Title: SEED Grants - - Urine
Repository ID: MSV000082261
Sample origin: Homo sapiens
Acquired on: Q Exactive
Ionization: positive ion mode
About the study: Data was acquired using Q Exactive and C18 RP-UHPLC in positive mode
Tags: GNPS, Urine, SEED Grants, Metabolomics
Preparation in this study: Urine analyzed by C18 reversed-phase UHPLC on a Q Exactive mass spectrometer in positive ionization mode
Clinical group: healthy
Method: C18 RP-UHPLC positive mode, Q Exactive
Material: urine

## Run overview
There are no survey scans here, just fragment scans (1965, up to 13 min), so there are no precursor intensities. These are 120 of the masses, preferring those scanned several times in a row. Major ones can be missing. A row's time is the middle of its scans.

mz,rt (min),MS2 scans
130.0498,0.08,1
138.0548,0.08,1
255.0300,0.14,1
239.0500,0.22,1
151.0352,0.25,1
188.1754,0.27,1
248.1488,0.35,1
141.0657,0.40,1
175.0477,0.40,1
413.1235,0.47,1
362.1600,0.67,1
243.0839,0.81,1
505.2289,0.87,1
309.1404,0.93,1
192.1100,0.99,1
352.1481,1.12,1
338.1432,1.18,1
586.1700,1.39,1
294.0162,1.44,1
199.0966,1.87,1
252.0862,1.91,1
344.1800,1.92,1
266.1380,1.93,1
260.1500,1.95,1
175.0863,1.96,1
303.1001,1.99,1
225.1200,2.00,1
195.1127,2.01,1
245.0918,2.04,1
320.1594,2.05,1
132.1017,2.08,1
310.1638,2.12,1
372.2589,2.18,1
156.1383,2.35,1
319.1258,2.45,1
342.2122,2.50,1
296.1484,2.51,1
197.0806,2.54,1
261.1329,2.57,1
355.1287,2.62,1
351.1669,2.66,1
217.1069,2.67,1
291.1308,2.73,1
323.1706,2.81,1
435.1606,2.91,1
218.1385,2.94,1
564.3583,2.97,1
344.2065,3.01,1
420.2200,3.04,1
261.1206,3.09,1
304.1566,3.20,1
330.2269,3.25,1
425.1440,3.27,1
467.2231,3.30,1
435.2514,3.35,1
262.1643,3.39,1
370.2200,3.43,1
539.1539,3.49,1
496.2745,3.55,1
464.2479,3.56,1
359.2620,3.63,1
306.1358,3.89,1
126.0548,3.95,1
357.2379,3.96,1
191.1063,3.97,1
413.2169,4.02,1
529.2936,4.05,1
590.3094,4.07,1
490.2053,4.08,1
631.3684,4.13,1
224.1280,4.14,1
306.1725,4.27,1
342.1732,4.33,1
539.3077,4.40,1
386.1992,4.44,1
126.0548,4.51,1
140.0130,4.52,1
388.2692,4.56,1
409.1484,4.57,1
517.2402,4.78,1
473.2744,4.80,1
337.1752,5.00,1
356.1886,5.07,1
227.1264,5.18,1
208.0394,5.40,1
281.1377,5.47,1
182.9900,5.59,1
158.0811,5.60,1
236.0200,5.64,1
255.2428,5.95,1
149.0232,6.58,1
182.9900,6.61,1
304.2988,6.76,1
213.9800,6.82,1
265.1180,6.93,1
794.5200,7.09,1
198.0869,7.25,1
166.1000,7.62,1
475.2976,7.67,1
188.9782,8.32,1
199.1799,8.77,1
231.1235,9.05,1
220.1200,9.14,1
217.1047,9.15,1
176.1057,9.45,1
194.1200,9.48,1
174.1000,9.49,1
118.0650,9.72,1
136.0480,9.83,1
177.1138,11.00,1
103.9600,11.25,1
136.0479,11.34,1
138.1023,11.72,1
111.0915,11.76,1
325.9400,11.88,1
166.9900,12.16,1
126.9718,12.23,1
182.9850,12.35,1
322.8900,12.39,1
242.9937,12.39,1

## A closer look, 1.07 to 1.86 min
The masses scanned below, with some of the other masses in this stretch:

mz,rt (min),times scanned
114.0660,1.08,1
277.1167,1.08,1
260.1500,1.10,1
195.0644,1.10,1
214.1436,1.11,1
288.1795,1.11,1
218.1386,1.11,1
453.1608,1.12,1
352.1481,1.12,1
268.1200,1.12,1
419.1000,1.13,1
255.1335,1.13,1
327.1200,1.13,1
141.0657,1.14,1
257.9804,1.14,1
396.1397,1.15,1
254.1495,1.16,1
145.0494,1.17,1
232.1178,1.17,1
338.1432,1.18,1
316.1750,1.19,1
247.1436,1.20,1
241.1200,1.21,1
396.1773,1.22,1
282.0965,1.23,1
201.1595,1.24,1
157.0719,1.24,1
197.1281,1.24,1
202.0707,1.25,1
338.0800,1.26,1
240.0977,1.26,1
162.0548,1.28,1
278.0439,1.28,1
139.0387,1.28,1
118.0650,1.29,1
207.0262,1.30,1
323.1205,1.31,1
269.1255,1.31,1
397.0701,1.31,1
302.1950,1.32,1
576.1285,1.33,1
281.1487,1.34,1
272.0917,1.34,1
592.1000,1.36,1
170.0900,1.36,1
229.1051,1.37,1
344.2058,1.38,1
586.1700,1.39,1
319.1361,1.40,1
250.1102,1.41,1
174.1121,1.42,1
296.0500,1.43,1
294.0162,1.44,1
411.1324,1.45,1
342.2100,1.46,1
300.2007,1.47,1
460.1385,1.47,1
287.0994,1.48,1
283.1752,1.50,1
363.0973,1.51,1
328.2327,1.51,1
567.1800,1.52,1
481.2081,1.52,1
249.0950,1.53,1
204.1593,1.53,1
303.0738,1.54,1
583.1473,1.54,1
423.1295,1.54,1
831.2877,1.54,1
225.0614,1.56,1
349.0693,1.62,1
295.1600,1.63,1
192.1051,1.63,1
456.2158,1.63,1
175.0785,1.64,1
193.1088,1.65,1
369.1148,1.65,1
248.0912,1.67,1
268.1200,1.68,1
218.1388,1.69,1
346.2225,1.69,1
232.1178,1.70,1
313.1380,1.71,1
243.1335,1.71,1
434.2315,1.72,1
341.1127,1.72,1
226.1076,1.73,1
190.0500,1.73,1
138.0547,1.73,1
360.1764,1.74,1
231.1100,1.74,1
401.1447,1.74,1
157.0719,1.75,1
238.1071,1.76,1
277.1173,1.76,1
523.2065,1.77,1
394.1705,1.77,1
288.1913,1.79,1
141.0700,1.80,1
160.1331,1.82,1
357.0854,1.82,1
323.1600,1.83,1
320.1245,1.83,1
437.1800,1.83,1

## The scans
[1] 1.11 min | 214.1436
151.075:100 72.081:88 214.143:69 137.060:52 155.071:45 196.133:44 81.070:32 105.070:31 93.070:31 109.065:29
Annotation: Ion formula C11H20NO3+; adduct and structure open. (p = 0.99).
Peak formulas, by exact mass:
- 72.081 = C4H10N+
- 81.070 = C6H9+
- 93.070 = C7H9+
- 105.070 = C8H9+
- 109.065 = C7H9O+
- 137.060 = C8H9O2+
- 151.075 = C9H11O2+
- 155.071 = C8H11O3+
- 196.133 = C11H18NO2+
- 214.143 = precursor

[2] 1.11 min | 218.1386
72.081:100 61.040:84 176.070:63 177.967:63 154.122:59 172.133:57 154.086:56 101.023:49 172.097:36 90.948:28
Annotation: Ion formula C10H20NO4+; adduct and structure open. (p = 1.00).
Peak formulas, by exact mass:
- 72.081 = C4H10N+
- 101.023 = C4H5O3+
- 154.086 = C8H12NO2+
- 154.122 = C9H16NO+
- 172.097 = C8H14NO3+
- 172.133 = C9H18NO2+

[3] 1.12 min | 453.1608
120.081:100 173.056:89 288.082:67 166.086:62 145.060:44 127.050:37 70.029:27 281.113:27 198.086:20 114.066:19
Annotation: Ion C19H25N4O9+, likely [M+H]+ of C19H24N4O9; structure open. (p = 0.99).
Ranked candidates for C19H24N4O9 [M+H]+:
- NCC(=O)NC(CC(=O)O)C(=O)NC(CC(=O)O)C(=O)NC(Cc1ccccc1)C(=O)O (in silico) (0.07)
- NC(CC(=O)O)C(=O)NCC(=O)NC(CC(=O)O)C(=O)NC(Cc1ccccc1)C(=O)O (in silico) (0.04)
- other (0.89)
Peak formulas, by exact mass:
- 70.029 = C3H4NO+
- 114.066 = C4H8N3O+
- 120.081 = C8H10N+
- 127.050 = C5H7N2O2+
- 145.060 = C5H9N2O3+
- 166.086 = C9H12NO2+
- 173.056 = C6H9N2O4+
- 198.086 = C8H12N3O3+
- 281.113 = C13H17N2O5+
- 288.082 = C10H14N3O7+

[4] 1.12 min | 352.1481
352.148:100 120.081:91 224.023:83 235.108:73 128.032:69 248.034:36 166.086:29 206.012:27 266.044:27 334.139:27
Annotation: Ion C14H23N3NaO6+, likely [M+Na]+ of C14H23N3O6; structure open. (p = 0.88).
Peak formulas, by exact mass:
- 120.081 = C8H10N+
- 128.032 = C3H7NNaO3+
- 166.086 = C9H12NO2+
- 235.108 = C12H15N2O3+
- 352.148 = precursor

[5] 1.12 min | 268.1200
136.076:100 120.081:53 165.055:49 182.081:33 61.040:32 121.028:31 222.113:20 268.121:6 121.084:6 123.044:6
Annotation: By mass alone: 136.076 C8H10NO+, 123.044 C7H7O2+, 120.081 C8H10N+. Commonly read as 136.076 (tyrosine immonium), 120.081 (phenylalanine immonium), though other structures fit. Formula: undetermined. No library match.

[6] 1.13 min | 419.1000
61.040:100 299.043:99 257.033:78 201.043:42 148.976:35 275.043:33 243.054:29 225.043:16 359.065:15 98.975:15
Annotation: Formula: undetermined. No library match.

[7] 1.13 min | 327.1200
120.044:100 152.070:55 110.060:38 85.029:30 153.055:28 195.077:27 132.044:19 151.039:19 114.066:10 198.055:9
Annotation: Ion C14H19N2O7+, likely [M+H]+ of C14H18N2O7; structure open. (p = 0.90).
Peak formulas, by exact mass:
- 85.029 = C4H5O2+
- 110.060 = C6H8NO+
- 120.044 = C7H6NO+
- 132.044 = C8H6NO+
- 151.039 = C8H7O3+
- 152.070 = C8H10NO2+
- 153.055 = C8H9O3+
- 195.077 = C9H11N2O3+
- 198.055 = C12H8NO2+

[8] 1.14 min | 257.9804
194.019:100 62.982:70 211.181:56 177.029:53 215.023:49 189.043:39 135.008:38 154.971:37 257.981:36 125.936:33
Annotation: Formula: undetermined. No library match.

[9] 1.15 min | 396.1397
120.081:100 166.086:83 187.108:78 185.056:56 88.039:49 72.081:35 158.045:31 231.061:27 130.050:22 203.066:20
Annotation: Ion C17H22N3O8+, likely [M+H]+ of C17H21N3O8; structure open. (p = 0.97).
Ranked candidates for C17H21N3O8 [M+H]+:
- Asp-Asp-Phe, NC(CC(=O)O)C(=O)NC(CC(=O)O)C(=O)NC(Cc1ccccc1)C(=O)O (0.49)
- other (0.51)
Peak formulas, by exact mass:
- 72.081 = C4H10N+
- 88.039 = C3H6NO2+
- 120.081 = C8H10N+
- 130.050 = C5H8NO3+
- 158.045 = C6H8NO4+
- 166.086 = C9H12NO2+
- 185.056 = C7H9N2O4+
- 187.108 = C8H15N2O3+
- 203.066 = C7H11N2O5+
- 231.061 = C8H11N2O6+

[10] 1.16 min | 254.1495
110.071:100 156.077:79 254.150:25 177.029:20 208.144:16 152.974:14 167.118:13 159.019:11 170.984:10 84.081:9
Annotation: [M+H]+ of C12H19N3O3; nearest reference CCCCCC(=O)NC(Cc1c[nH]cn1)C(=O)O, or a close isomer.
Peak formulas, by exact mass:
- 84.081 = C5H10N+
- 110.071 = C5H8N3+
- 156.077 = C6H10N3O2+
- 167.118 = C9H15N2O+
- 208.144 = C11H18N3O+
- 254.150 = precursor

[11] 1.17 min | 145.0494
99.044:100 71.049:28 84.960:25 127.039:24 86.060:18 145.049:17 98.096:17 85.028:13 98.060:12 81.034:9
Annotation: Ion formula C6H9O4+; adduct and structure open. (p = 1.00).
Peak formulas, by exact mass:
- 71.049 = C4H7O+
- 81.034 = C5H5O+
- 85.028 = C4H5O2+
- 99.044 = C5H7O2+
- 127.039 = C6H7O3+
- 145.049 = precursor

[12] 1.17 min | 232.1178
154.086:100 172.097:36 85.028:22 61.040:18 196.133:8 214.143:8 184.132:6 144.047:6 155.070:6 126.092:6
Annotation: Ion formula C10H18NO5+; adduct and structure open. (p = 0.99).
Peak formulas, by exact mass:
- 85.028 = C4H5O2+
- 126.092 = C7H12NO+
- 154.086 = C8H12NO2+
- 155.070 = C8H11O3+
- 172.097 = C8H14NO3+

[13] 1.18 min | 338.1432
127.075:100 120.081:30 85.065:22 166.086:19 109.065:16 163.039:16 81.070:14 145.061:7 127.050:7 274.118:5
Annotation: Ion formula C13H24NO9+; adduct and structure open. (p = 0.95).
Peak formulas, by exact mass:
- 81.070 = C6H9+
- 85.065 = C5H9O+
- 109.065 = C7H9O+
- 127.075 = C7H11O2+
- 163.039 = C9H7O3+
- 166.086 = C9H12NO2+

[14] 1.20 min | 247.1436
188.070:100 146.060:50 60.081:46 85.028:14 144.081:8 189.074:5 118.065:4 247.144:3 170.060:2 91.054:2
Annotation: [M+H]+, C14H18N2O2, C[N+](C)(C)C(Cc1c[nH]c2ccccc12)C(=O)[O-], Hypaphorine [level 2].
Peak formulas, by exact mass:
- 60.081 = C3H10N+ protonated trimethylamine
- 118.065 = C8H8N+
- 144.081 = C10H10N+
- 146.060 = C9H8NO+
- 170.060 = C11H8NO+
- 188.070 = C11H10NO2+
- 247.144 = precursor

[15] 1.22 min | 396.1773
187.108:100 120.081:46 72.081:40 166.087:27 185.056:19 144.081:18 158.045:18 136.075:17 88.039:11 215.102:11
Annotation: By mass alone: 166.087 C9H12NO2+, 144.081 C10H10N+, 136.075 C8H10NO+, 120.081 C8H10N+, 88.039 C3H6NO2+, 72.081 C4H10N+. Commonly read as 136.075 (tyrosine immonium), 120.081 (phenylalanine immonium), though other structures fit. Formula: undetermined. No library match.

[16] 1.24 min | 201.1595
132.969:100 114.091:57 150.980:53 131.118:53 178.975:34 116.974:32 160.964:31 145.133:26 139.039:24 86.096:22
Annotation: Ion C10H21N2O2+, likely [M+H]+ of C10H20N2O2; structure open. Much of the strong signal is not assigned to this ion.

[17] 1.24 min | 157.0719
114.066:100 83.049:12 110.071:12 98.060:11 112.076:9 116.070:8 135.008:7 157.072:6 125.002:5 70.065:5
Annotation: Ion C5H9N4O2+, likely [M+H]+ of C5H8N4O2; structure open. (p = 0.96).
Peak formulas, by exact mass:
- 70.065 = C4H8N+
- 114.066 = C4H8N3O+
- 157.072 = precursor

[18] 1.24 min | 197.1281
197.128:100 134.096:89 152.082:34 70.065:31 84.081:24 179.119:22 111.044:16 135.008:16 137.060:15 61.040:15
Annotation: Ion formula probably C10H17N2O2+. (p = 0.88).
Peak formulas, by exact mass:
- 70.065 = C4H8N+
- 84.081 = C5H10N+
- 111.044 = C6H7O2+
- 134.096 = C9H12N+
- 137.060 = C8H9O2+
- 179.119 = C10H15N2O+
- 197.128 = precursor

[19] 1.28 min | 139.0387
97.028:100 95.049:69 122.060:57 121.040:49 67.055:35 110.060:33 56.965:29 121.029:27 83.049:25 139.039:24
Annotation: Ion C7H7O3+, likely [M+H]+ of C7H6O3; structure open.

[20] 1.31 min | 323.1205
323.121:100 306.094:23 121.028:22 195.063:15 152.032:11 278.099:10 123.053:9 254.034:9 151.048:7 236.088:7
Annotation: Ion C13H20N2NaO6+, likely [M+Na]+ of C13H20N2O6; structure open. A better scan would help confirm this. (p = 0.86).
Peak formulas, by exact mass:
- 121.028 = C7H5O2+
- 123.053 = C4H8N2NaO+
- 151.048 = C5H8N2NaO2+
- 152.032 = C5H7NNaO3+
- 195.063 = C8H12NaO4+
- 278.099 = C12H17NNaO5+
- 306.094 = C13H17NNaO6+
- 323.121 = precursor

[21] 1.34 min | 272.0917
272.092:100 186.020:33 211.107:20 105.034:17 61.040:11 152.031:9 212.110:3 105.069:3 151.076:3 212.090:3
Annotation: Ion C10H19NNaO4S+, likely [M+Na]+ of C10H19NO4S; structure open. (p = 0.91). Class: Carboxylic acids and derivatives.
Ranked candidates for C10H19NO4S [M+Na]+:
- N-acetylfelinine*, CC(=O)NC(CSC(C)(C)CCO)C(=O)O (0.38)
- other (0.62)
Peak formulas, by exact mass:
- 105.034 = C7H5O+
- 105.069 = C8H9+
- 151.076 = C9H11O2+
- 152.031 = C5H7NNaO3+
- 186.020 = C5H9NNaO3S+
- 212.090 = C8H15NNaO4+
- 272.092 = precursor

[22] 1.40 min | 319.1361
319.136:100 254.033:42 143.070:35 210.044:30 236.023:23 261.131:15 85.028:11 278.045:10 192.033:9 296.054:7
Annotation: Reads as calcium adduct ion (CaC12H27N2O3S+). (p = 0.51)

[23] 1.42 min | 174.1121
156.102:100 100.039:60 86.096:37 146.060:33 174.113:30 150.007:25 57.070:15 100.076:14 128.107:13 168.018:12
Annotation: Ion C8H16NO3+, likely [M+H]+ of C8H15NO3; structure open. (p = 0.90).
Peak formulas, by exact mass:
- 57.070 = C4H9+
- 86.096 = C5H12N+
- 100.039 = C4H6NO2+
- 100.076 = C5H10NO+
- 128.107 = C7H14NO+
- 156.102 = C8H14NO2+
- 174.113 = precursor

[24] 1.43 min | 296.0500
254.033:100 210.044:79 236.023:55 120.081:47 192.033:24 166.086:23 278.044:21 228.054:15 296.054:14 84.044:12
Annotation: By mass alone: 84.044 C4H6NO+. Formula: undetermined. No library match.

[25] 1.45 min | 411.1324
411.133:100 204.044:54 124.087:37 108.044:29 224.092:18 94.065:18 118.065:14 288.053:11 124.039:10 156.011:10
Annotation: Ion C17H23N4O6S+, likely [M+H]+ of C17H22N4O6S; structure open. (p = 0.96). Class: Benzene and substituted derivatives.
Ranked candidates for C17H22N4O6S [M+H]+:
- Cc1cc(C)nc(NS(=O)(=O)c2ccc(NC3OCC(O)C(O)C3O)cc2)n1 (in silico) (0.22)
- other (0.78)
Peak formulas, by exact mass:
- 94.065 = C6H8N+
- 108.044 = C6H6NO+
- 118.065 = C8H8N+
- 124.039 = C6H6NO2+
- 124.087 = C6H10N3+
- 156.011 = C6H6NO2S+
- 224.092 = C11H14NO4+
- 288.053 = C11H14NO6S+
- 411.133 = precursor

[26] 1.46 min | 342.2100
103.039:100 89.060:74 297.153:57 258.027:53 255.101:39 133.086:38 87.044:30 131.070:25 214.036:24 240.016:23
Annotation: Mass differences fit C2H7N to 297.153. By mass alone: 133.086 C6H13O3+, 131.070 C6H11O3+, 103.039 C4H7O3+, 89.060 C4H9O2+, 87.044 C4H7O2+. Commonly read as 133.086 (polyethylene glycol unit), 89.060 (polyethylene glycol unit), though other structures fit. Formula: undetermined. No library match.

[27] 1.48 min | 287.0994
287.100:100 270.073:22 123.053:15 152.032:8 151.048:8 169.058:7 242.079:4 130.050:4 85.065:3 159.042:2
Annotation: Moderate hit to Phenylacetylglutamine, NC(=O)CCC(NC(=O)Cc1ccccc1)C(=O)O; C13H16N2O4 as [M+Na]+. The formula is firmer than the structure.
Peak formulas, by exact mass:
- 123.053 = C4H8N2NaO+
- 151.048 = C5H8N2NaO2+
- 152.032 = C5H7NNaO3+
- 169.058 = C5H10N2NaO3+
- 270.073 = C13H13NNaO4+
- 287.100 = precursor

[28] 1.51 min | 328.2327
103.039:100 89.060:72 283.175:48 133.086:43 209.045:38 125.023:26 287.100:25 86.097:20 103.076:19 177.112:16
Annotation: Ion formula probably C14H34NO7+. (p = 0.89).
Peak formulas, by exact mass:
- 89.060 = C4H9O2+
- 103.039 = C4H7O3+
- 103.076 = C5H11O2+
- 125.023 = C6H5O3+
- 133.086 = C6H13O3+
- 177.112 = C8H17O4+
- 283.175 = C12H27O7+

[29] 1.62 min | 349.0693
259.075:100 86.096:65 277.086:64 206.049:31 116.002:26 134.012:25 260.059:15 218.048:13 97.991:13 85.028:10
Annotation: Reads as calcium adduct ion (CaC14H17N2O6+). (p = 0.61)

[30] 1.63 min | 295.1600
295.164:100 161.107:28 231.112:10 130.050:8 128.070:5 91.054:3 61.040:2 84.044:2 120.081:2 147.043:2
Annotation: By mass alone: 161.107 C10H13N2+, 130.050 C5H8NO3+, 120.081 C8H10N+, 91.054 C7H7+, 84.044 C4H6NO+. Formula: undetermined. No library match.

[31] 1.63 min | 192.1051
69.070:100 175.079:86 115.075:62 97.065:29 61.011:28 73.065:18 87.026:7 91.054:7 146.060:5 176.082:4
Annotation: Ion formula C8H18NO2S+; adduct and structure open. (p = 1.00).
Peak formulas, by exact mass:
- 61.011 = C2H5S+
- 69.070 = C5H9+
- 73.065 = C4H9O+
- 87.026 = C4H7S+
- 91.054 = C7H7+
- 97.065 = C6H9O+
- 115.075 = C6H11O2+
- 175.079 = C8H15O2S+

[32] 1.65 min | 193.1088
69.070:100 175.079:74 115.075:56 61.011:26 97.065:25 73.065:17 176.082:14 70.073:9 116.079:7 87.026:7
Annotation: Ion formula C8H18NO2S+; adduct and structure open. What was isolated is the M+1 isotope of that ion. (p = 0.96)

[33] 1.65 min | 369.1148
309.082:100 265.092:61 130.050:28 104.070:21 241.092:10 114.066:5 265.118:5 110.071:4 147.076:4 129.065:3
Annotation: Ion formula probably C15H22NaO9+. Another ion of the same compound would help confirm this. Much of the strong signal is not assigned to this ion.

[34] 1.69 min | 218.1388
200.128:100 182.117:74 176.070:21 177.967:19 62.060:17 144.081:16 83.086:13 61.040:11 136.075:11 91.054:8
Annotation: Ion formula probably C10H20NO4+. (p = 0.81).
Peak formulas, by exact mass:
- 62.060 = C2H8NO+
- 83.086 = C6H11+
- 91.054 = C7H7+
- 136.075 = C8H10NO+
- 182.117 = C10H16NO2+
- 200.128 = C10H18NO3+

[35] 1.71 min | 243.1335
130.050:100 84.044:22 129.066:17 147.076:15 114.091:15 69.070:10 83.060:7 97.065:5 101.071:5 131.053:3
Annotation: Ion C11H19N2O4+, likely [M+H]+ of C11H18N2O4; structure open. (p = 0.74).
Peak formulas, by exact mass:
- 69.070 = C5H9+
- 83.060 = C4H7N2+
- 84.044 = C4H6NO+
- 97.065 = C6H9O+
- 101.071 = C4H9N2O+
- 114.091 = C6H12NO+
- 129.066 = C5H9N2O2+
- 130.050 = C5H8NO3+
- 147.076 = C5H11N2O3+

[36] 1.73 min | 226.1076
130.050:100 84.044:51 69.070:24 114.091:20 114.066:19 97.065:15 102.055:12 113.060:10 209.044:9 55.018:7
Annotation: Appears at about the same time as scan 35, and the two masses fit one molecule, C11H18N2O4, as [M+H]+ there and [M+H-NH3]+ here. That would make the ion C11H16NO4+.
Peak formulas, by exact mass:
- 55.018 = C3H3O+
- 69.070 = C5H9+
- 84.044 = C4H6NO+
- 97.065 = C6H9O+
- 102.055 = C4H8NO2+
- 113.060 = C6H9O2+
- 114.091 = C6H12NO+
- 130.050 = C5H8NO3+

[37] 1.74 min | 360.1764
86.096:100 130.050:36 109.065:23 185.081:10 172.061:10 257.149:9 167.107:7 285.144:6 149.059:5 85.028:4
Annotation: Ion C15H26N3O7+, likely [M+H]+ of C15H25N3O7; structure open. (p = 0.94).
Ranked candidates for C15H25N3O7 [M+H]+:
- CC(=O)NC(CCC(=O)NC(CC(C)C)C(=O)NCC(=O)O)C(=O)O (in silico) (0.12)
- other (0.88)
Peak formulas, by exact mass:
- 85.028 = C4H5O2+
- 86.096 = C5H12N+
- 109.065 = C7H9O+
- 130.050 = C5H8NO3+
- 149.059 = C9H9O2+
- 167.107 = C10H15O2+
- 172.061 = C7H10NO4+
- 185.081 = C9H13O4+
- 257.149 = C12H21N2O4+
- 285.144 = C13H21N2O5+

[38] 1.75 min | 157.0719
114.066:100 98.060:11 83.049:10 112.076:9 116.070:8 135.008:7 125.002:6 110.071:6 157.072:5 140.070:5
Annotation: Ion C5H9N4O2+, likely [M+H]+ of C5H8N4O2; structure open. (p = 0.96).
Peak formulas, by exact mass:
- 114.066 = C4H8N3O+
- 157.072 = precursor

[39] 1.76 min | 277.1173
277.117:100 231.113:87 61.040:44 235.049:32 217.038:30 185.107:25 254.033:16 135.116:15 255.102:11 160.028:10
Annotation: Ion formula probably C14H17N2O4+. (p = 0.59).
Peak formulas, by exact mass:
- 135.116 = C10H15+
- 185.107 = C12H13N2+
- 231.113 = C13H15N2O2+
- 277.117 = precursor

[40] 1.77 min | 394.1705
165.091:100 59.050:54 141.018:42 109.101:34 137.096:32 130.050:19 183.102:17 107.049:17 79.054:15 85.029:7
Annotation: Ion C16H28NO10+, likely [M+NH4]+ of C16H24O10; structure open. (p = 0.98).
Peak formulas, by exact mass:
- 59.050 = C3H7O+
- 79.054 = C6H7+
- 85.029 = C4H5O2+
- 107.049 = C7H7O+
- 109.101 = C8H13+
- 137.096 = C9H13O+
- 141.018 = C6H5O4+
- 165.091 = C10H13O2+
- 183.102 = C10H15O3+

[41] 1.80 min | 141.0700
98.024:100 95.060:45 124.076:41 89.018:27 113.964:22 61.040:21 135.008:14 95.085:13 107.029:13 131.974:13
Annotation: Formula: undetermined. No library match.

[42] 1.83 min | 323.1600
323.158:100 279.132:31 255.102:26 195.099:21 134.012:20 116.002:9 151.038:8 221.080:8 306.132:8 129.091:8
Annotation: By mass alone: 129.091 C7H13O2+. Formula: undetermined. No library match.

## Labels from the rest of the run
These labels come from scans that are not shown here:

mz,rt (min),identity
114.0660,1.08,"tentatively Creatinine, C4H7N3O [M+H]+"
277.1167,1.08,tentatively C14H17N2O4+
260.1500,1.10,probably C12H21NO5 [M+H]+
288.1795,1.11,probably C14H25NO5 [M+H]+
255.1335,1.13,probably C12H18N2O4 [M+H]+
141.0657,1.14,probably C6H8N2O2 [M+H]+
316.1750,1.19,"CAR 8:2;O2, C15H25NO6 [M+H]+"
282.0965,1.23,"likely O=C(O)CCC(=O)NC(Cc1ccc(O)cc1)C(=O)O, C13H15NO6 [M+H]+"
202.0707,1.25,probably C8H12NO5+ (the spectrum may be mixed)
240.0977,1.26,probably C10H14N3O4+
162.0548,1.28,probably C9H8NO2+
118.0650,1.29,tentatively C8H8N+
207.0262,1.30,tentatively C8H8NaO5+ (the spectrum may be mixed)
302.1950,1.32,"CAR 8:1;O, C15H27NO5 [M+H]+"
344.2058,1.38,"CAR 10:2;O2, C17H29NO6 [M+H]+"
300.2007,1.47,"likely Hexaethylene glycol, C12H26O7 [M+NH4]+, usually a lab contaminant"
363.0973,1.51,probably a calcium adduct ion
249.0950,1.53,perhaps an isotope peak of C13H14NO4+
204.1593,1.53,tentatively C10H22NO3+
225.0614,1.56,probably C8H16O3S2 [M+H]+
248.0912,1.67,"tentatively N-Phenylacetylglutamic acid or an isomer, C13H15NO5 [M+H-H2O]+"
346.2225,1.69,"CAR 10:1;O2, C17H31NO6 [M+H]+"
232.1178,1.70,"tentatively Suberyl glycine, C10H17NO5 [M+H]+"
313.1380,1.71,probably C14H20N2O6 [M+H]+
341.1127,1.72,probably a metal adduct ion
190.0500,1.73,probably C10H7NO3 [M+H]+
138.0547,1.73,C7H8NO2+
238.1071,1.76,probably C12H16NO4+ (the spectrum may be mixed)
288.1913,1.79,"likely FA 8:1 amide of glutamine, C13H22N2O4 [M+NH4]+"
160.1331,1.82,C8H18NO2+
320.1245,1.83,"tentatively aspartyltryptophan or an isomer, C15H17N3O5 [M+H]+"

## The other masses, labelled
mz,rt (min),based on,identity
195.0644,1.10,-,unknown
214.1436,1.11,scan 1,C11H20NO3+
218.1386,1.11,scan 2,C10H20NO4+
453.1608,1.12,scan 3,probably C19H24N4O9 [M+H]+
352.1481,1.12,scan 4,probably C14H23N3O6 [M+Na]+
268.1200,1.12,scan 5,unknown
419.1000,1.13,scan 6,unknown
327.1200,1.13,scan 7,probably C14H18N2O7 [M+H]+
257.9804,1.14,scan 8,unknown
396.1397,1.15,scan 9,probably C17H21N3O8 [M+H]+
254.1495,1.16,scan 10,"tentatively CCCCCC(=O)NC(Cc1c[nH]cn1)C(=O)O or an isomer, C12H19N3O3 [M+H]+"
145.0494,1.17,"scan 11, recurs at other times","C6H9O4+ (perhaps background, or a peak's tail)"
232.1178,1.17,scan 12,C10H18NO5+
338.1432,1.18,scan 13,C13H24NO9+
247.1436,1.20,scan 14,"putatively Hypaphorine, C14H18N2O2 [M+H]+"
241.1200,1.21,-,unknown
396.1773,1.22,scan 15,unknown
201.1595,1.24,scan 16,probably C10H20N2O2 [M+H]+ (the spectrum may be mixed)
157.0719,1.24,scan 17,probably C5H8N4O2 [M+H]+
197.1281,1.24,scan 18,tentatively C10H17N2O2+
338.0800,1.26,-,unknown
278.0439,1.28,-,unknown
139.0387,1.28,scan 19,probably C7H6O3 [M+H]+
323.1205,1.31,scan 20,probably C13H20N2O6 [M+Na]+
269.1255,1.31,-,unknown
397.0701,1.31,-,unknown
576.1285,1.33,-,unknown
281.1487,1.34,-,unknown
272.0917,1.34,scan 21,probably C10H19NO4S [M+Na]+
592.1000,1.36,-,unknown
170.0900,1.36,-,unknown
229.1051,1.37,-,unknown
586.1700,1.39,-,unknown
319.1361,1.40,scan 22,probably a calcium adduct ion
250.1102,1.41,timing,probably [M+H]+ of the molecule that gives 272.0917 (C10H19NO4S)
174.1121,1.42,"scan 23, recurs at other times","probably C8H15NO3 [M+H]+ (perhaps background, or a peak's tail)"
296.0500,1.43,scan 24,unknown
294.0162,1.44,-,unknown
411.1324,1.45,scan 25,probably C17H22N4O6S [M+H]+
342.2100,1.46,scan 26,unknown
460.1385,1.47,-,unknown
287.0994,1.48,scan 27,"tentatively Phenylacetylglutamine or an isomer, C13H16N2O4 [M+Na]+"
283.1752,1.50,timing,"probably [M+H]+ of the molecule that gives 300.2007 (likely Hexaethylene glycol), usually a lab contaminant"
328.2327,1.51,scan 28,tentatively C14H34NO7+
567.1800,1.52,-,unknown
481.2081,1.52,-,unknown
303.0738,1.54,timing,probably [M+K]+ of the molecule that gives 287.0994 (tentatively Phenylacetylglutamine or an isomer)
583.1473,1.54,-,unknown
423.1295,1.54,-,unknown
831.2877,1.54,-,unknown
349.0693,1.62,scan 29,probably a calcium adduct ion
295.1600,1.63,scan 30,unknown
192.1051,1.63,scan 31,C8H18NO2S+
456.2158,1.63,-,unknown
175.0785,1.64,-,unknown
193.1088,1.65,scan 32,perhaps an isotope peak of C8H18NO2S+
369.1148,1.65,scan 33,tentatively C15H22NaO9+ (the spectrum may be mixed)
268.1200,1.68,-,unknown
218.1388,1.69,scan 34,tentatively C10H20NO4+
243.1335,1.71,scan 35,probably C11H18N2O4 [M+H]+
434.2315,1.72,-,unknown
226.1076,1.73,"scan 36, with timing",probably [M+H-NH3]+ of the molecule that gives 243.1335 (C11H18N2O4)
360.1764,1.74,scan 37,probably C15H25N3O7 [M+H]+
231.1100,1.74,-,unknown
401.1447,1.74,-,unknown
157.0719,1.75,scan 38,probably C5H8N4O2 [M+H]+
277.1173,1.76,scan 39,tentatively C14H17N2O4+
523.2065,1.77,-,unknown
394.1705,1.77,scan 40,probably C16H24O10 [M+NH4]+
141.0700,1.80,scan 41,unknown
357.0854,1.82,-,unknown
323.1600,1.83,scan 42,unknown
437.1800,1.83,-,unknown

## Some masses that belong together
- At 1.34 min, 2 masses probably come from one molecule, C10H19NO4S: 272.0917 [M+Na]+ and 250.1102 [M+H]+.
- At 1.47 min, 2 masses probably come from one molecule, likely Hexaethylene glycol (C12H26O7), usually a lab contaminant: 300.2007 [M+NH4]+ and 283.1752 [M+H]+.
- At 1.48 min, 2 masses probably come from one molecule, tentatively Phenylacetylglutamine or an isomer (C13H16N2O4): 287.0994 [M+Na]+ and 303.0738 [M+K]+.
- At 1.71 min, 2 masses probably come from one molecule, C11H18N2O4: 243.1335 [M+H]+ and 226.1076 [M+H-NH3]+.